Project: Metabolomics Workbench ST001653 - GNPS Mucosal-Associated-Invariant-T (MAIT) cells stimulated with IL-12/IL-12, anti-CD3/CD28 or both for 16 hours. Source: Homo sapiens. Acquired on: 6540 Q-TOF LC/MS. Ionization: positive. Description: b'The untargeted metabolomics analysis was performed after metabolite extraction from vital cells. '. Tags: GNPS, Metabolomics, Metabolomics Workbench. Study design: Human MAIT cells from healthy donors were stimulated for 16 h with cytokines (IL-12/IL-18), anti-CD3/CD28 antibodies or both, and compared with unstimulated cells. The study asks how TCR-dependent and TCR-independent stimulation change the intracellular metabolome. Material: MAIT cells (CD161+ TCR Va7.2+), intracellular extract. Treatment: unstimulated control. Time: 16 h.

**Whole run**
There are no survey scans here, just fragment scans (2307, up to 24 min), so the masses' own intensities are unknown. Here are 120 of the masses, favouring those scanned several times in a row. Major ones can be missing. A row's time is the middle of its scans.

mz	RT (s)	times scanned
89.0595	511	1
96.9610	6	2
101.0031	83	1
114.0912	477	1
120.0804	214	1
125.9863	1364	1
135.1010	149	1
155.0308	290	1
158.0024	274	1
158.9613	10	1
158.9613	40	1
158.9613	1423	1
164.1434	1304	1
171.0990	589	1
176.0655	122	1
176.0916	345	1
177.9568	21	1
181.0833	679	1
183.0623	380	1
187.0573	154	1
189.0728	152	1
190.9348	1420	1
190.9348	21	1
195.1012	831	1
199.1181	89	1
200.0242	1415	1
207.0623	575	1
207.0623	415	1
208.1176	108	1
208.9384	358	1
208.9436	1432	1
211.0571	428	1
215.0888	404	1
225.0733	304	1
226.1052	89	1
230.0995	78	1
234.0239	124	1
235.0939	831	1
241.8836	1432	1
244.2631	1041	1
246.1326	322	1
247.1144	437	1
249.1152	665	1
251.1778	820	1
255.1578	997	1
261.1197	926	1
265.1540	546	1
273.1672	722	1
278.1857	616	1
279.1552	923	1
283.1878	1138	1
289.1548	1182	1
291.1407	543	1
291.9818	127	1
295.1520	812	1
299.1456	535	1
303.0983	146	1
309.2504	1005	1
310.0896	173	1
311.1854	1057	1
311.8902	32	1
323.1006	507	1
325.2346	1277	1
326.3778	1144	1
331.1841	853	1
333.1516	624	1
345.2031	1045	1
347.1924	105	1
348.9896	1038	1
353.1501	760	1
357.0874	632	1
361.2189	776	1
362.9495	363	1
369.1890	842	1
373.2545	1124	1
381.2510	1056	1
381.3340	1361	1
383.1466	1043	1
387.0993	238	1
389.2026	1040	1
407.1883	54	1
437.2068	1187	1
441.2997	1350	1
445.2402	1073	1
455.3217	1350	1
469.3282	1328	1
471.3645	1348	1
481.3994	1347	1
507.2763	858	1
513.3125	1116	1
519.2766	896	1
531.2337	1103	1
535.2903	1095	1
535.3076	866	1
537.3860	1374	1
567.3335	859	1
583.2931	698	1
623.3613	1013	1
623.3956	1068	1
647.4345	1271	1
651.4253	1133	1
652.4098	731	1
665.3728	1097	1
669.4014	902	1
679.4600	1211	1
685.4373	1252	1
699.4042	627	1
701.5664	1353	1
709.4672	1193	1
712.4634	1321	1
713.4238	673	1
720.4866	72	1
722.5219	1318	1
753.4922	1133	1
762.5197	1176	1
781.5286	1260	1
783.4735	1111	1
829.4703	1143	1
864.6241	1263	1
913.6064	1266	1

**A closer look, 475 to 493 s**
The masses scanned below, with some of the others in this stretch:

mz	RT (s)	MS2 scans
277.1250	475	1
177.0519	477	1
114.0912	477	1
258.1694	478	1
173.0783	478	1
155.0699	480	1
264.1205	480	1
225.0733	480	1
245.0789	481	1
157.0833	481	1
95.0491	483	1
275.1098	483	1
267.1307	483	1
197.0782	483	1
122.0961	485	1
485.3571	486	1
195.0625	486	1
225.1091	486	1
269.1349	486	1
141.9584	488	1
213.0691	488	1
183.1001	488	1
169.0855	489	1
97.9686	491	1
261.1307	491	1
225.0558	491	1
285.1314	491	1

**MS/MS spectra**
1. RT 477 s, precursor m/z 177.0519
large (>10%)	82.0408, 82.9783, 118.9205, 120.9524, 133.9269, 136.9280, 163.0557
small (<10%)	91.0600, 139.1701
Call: The ion is C8H10NaO3+. Another ion of the same compound would help confirm this. Some main peaks are unassigned, so the spectrum may be mixed.

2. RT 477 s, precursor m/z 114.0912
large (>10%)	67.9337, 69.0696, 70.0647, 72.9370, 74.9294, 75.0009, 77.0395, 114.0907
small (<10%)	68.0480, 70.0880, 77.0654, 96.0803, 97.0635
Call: Ion C6H12NO+, likely [M+H]+ of C6H11NO; structure open. Some main peaks are unassigned, so the spectrum may be mixed.

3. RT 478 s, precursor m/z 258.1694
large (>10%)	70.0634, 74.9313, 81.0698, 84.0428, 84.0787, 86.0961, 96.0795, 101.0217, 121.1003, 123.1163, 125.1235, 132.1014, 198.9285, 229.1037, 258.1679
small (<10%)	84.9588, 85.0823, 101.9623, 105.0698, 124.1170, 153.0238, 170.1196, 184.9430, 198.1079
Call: Ion C13H24NO4+, likely [M+H]+ of C13H23NO4; structure open. Confidence 0.77. Class: Carboxylic acids and derivatives.
Fragment ions: 258.1679: C13H24NO4+ precursor | 132.1014: C6H14NO2+ | 123.1163: C9H15+ | 121.1003: C9H13+ | 105.0698: C8H9+ | 86.0961: C5H12N+ | 81.0698: C6H9+

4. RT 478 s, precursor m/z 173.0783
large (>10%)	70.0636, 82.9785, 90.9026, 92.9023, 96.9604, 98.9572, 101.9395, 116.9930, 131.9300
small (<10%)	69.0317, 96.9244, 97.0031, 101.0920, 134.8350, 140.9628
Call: Reads as inorganic or metal-containing ion. Confidence 0.80.

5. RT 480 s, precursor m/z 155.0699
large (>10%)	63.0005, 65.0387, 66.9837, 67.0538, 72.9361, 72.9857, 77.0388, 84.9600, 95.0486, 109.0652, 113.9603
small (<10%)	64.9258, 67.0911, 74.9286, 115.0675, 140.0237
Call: Ion C8H11O3+, likely [M+H]+ of C8H10O3; structure open. Confidence 0.88.
Candidates for C8H10O3 [M+H]+, with the chance of each: Syringol, COc1cccc(OC)c1O (0.38) | methyl 2-oxocyclohex-3-ene-1-carboxylate, COC(=O)C1CCC=CC1=O (0.06) | methyl (1S)-1-methyl-2-oxocyclopent-3-ene-1-carboxylate, COC(=O)C1(C)CC=CC1=O (0.04) | something else (0.52)
Fragment ions: 109.0652: C7H9O+ (CH2O2 lost) | 95.0486: C6H7O+ (C2H4O2 lost) | 77.0388: C6H5+ (C2H6O3 lost) | 67.0538: C5H7+ (C3H4O3 lost) | 65.0387: C5H5+ (C3H6O3 lost)

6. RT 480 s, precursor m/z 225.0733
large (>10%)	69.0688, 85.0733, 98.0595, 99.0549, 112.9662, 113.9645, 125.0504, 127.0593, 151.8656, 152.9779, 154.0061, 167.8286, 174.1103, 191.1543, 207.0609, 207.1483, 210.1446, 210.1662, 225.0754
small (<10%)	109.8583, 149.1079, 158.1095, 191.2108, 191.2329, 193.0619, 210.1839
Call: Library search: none. No confident formula. Small ions: 99.0549 C4H7N2O+, 69.0688 C5H9+.

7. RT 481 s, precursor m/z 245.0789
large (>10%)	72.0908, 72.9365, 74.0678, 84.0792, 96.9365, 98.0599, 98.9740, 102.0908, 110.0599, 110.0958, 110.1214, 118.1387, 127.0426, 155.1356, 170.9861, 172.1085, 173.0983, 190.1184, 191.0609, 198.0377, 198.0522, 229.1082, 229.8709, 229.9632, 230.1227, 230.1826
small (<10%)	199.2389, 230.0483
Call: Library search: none. No confident formula. Small ions: 110.0958 C7H12N+, 98.0599 C5H8NO+.

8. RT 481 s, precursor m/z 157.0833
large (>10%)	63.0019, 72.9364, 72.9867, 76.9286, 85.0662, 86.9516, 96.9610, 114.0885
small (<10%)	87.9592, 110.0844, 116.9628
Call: Reads as inorganic or metal-containing ion. This scan alone may not settle the call. Confidence 0.78.

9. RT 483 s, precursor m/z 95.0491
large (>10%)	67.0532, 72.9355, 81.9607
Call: The ion is C6H7O+. Some main peaks are unassigned, so the spectrum may be mixed.

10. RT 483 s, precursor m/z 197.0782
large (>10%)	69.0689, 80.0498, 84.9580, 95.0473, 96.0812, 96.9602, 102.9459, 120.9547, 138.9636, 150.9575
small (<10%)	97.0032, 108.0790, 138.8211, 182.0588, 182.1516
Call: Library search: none. No confident formula. Small ions: 80.0498 C5H6N+, 69.0689 C5H9+.

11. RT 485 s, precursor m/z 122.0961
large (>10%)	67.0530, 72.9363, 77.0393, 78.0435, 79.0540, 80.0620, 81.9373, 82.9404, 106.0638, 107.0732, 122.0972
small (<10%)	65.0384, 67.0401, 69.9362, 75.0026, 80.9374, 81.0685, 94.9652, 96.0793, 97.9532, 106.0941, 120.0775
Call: Ion C8H12N+, likely [M+H]+ of C8H11N; structure open.

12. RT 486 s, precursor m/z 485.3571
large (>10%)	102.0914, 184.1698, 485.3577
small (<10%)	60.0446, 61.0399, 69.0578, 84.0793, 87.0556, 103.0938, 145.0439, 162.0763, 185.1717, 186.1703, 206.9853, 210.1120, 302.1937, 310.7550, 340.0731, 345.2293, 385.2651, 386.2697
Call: Tentatively CC1(C)CC(OC(=O)CCC(=O)OC2CC(C)(C)N(CCO)C(C)(C)C2)CC(C)(C)N1CCO (C26H48N2O6, [M+H]+). Confidence 0.60.
Candidates for C26H48N2O6 [M+H]+, with the chance of each: CC1(C)CC(OC(=O)CCC(=O)OC2CC(C)(C)N(CCO)C(C)(C)C2)CC(C)(C)N1CCO (0.60) | CCON1C(C)(C)CC(OC(=O)CCC(=O)OC2CC(C)(C)N(OCC)C(C)(C)C2)CC1(C)C (0.05) | something else (0.35)
Fragment ions: 485.3577: C26H49N2O6+ precursor | 386.2697: C24H36NO3+ | 210.1120: C11H16NO3+ | 184.1698: C11H22NO+ | 162.0763: C6H12NO4+ | 102.0914: C5H12NO+ | 87.0556: C3H7N2O+ | 60.0446: C2H6NO+

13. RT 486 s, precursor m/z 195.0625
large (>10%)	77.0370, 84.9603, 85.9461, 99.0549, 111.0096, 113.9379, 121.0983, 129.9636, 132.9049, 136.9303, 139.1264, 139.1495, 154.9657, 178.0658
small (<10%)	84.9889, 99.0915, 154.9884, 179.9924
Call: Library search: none. No confident formula. Small ions: 99.0549 C4H7N2O+.

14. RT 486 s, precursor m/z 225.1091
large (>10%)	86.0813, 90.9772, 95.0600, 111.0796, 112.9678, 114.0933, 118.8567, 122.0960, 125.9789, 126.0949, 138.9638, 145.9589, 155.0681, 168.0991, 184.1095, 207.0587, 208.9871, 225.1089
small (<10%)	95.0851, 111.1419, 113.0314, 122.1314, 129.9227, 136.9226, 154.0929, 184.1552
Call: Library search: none. No confident formula. Small ions: 122.0960 C8H12N+, 95.0851 C7H11+, 95.0600 C5H7N2+.

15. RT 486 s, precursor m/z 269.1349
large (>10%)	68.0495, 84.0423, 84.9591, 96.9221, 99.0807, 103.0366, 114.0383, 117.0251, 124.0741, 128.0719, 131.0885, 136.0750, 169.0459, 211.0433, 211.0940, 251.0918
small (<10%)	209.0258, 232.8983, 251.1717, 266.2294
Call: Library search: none. No confident formula. Small ions: 99.0807 C6H11O+, 68.0495 C4H6N+.

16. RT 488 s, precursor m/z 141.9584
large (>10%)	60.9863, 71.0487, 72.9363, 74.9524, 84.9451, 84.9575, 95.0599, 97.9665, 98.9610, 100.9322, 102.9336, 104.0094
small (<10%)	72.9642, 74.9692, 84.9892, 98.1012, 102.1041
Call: Reads as inorganic or metal-containing ion. Confidence 0.80.

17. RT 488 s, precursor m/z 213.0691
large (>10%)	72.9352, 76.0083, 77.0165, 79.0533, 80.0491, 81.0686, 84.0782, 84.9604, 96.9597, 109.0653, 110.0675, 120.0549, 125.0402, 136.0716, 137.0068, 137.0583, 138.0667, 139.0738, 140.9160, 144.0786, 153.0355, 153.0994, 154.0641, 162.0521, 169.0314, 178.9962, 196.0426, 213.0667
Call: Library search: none. No confident formula. Mass differences fit NH3 to 196.0426. Small ions: 109.0653 C7H9O+, 80.0491 C5H6N+, 79.0533 C6H7+.

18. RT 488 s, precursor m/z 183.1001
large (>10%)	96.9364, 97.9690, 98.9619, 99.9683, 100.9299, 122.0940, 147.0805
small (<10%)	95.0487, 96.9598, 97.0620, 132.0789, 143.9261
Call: Reads as inorganic or metal-containing ion. Confidence 0.80.

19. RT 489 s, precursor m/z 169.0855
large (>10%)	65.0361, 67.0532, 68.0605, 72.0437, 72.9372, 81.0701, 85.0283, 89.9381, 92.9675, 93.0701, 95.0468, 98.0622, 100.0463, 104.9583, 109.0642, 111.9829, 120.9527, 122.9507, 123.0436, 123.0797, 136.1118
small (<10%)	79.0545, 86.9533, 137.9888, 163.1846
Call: Ion C9H13O3+, likely [M+H]+ of C9H12O3; structure open. Some main peaks are unassigned, so the spectrum may be mixed.

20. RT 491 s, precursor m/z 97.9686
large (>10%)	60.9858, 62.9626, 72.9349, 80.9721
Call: Reads as inorganic or metal-containing ion. Confidence 0.80.

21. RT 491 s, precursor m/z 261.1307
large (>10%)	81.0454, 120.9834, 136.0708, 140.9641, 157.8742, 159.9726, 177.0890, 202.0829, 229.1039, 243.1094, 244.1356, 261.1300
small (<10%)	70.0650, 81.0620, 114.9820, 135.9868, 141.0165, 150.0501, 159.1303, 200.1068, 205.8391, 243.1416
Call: Ion formula probably C10H22NaO6+. Another ion of the same compound would help confirm this.

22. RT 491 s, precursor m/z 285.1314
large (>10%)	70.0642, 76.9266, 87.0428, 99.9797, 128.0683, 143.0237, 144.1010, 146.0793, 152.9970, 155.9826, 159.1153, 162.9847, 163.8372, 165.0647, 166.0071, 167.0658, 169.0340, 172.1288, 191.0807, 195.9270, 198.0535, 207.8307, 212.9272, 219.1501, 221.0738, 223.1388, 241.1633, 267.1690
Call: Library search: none. No confident formula. Small ions: 70.0642 C4H8N+. Possible markers: 70.0642 (proline immonium).

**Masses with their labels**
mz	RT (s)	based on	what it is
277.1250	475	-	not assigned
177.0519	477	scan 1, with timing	probably [M+Na]+ of the molecule that gives 155.0699 (C8H10O3)
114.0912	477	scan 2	probably C6H11NO [M+H]+ (the spectrum may be mixed)
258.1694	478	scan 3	probably C13H23NO4 [M+H]+
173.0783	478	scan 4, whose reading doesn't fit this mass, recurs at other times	not assigned (perhaps background, or a peak's tail)
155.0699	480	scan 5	probably C8H10O3 [M+H]+
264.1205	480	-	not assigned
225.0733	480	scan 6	not assigned
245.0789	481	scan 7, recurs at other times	not assigned (perhaps background, or a peak's tail)
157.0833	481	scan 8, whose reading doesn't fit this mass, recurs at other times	not assigned (perhaps background, or a peak's tail)
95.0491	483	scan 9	probably C6H7O+ (the spectrum may be mixed)
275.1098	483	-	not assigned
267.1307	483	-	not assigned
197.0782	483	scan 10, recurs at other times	not assigned (perhaps background, or a peak's tail)
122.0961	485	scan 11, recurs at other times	probably C8H11N [M+H]+ (perhaps background, or a peak's tail)
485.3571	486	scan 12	tentatively CC1(C)CC(OC(=O)CCC(=O)OC2CC(C)(C)N(CCO)C(C)(C)C2)CC(C)(C)N1CCO, C26H48N2O6 [M+H]+, usually a lab contaminant
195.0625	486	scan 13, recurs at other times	not assigned (perhaps background, or a peak's tail)
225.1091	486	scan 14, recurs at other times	not assigned (perhaps background, or a peak's tail)
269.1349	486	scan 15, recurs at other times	not assigned (perhaps background, or a peak's tail)
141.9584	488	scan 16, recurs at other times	probably an inorganic or metal-containing ion (perhaps background, or a peak's tail)
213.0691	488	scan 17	not assigned
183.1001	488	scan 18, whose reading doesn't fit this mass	not assigned
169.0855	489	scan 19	probably C9H12O3 [M+H]+ (the spectrum may be mixed)
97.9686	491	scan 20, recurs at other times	probably an inorganic or metal-containing ion (perhaps background, or a peak's tail)
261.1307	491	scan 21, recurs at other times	tentatively C10H22NaO6+ (perhaps background, or a peak's tail)
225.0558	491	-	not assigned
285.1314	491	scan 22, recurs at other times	not assigned (perhaps background, or a peak's tail)

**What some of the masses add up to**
- At 480 s, 2 masses probably come from one molecule, C8H10O3: 155.0699 [M+H]+ and 177.0519 [M+Na]+.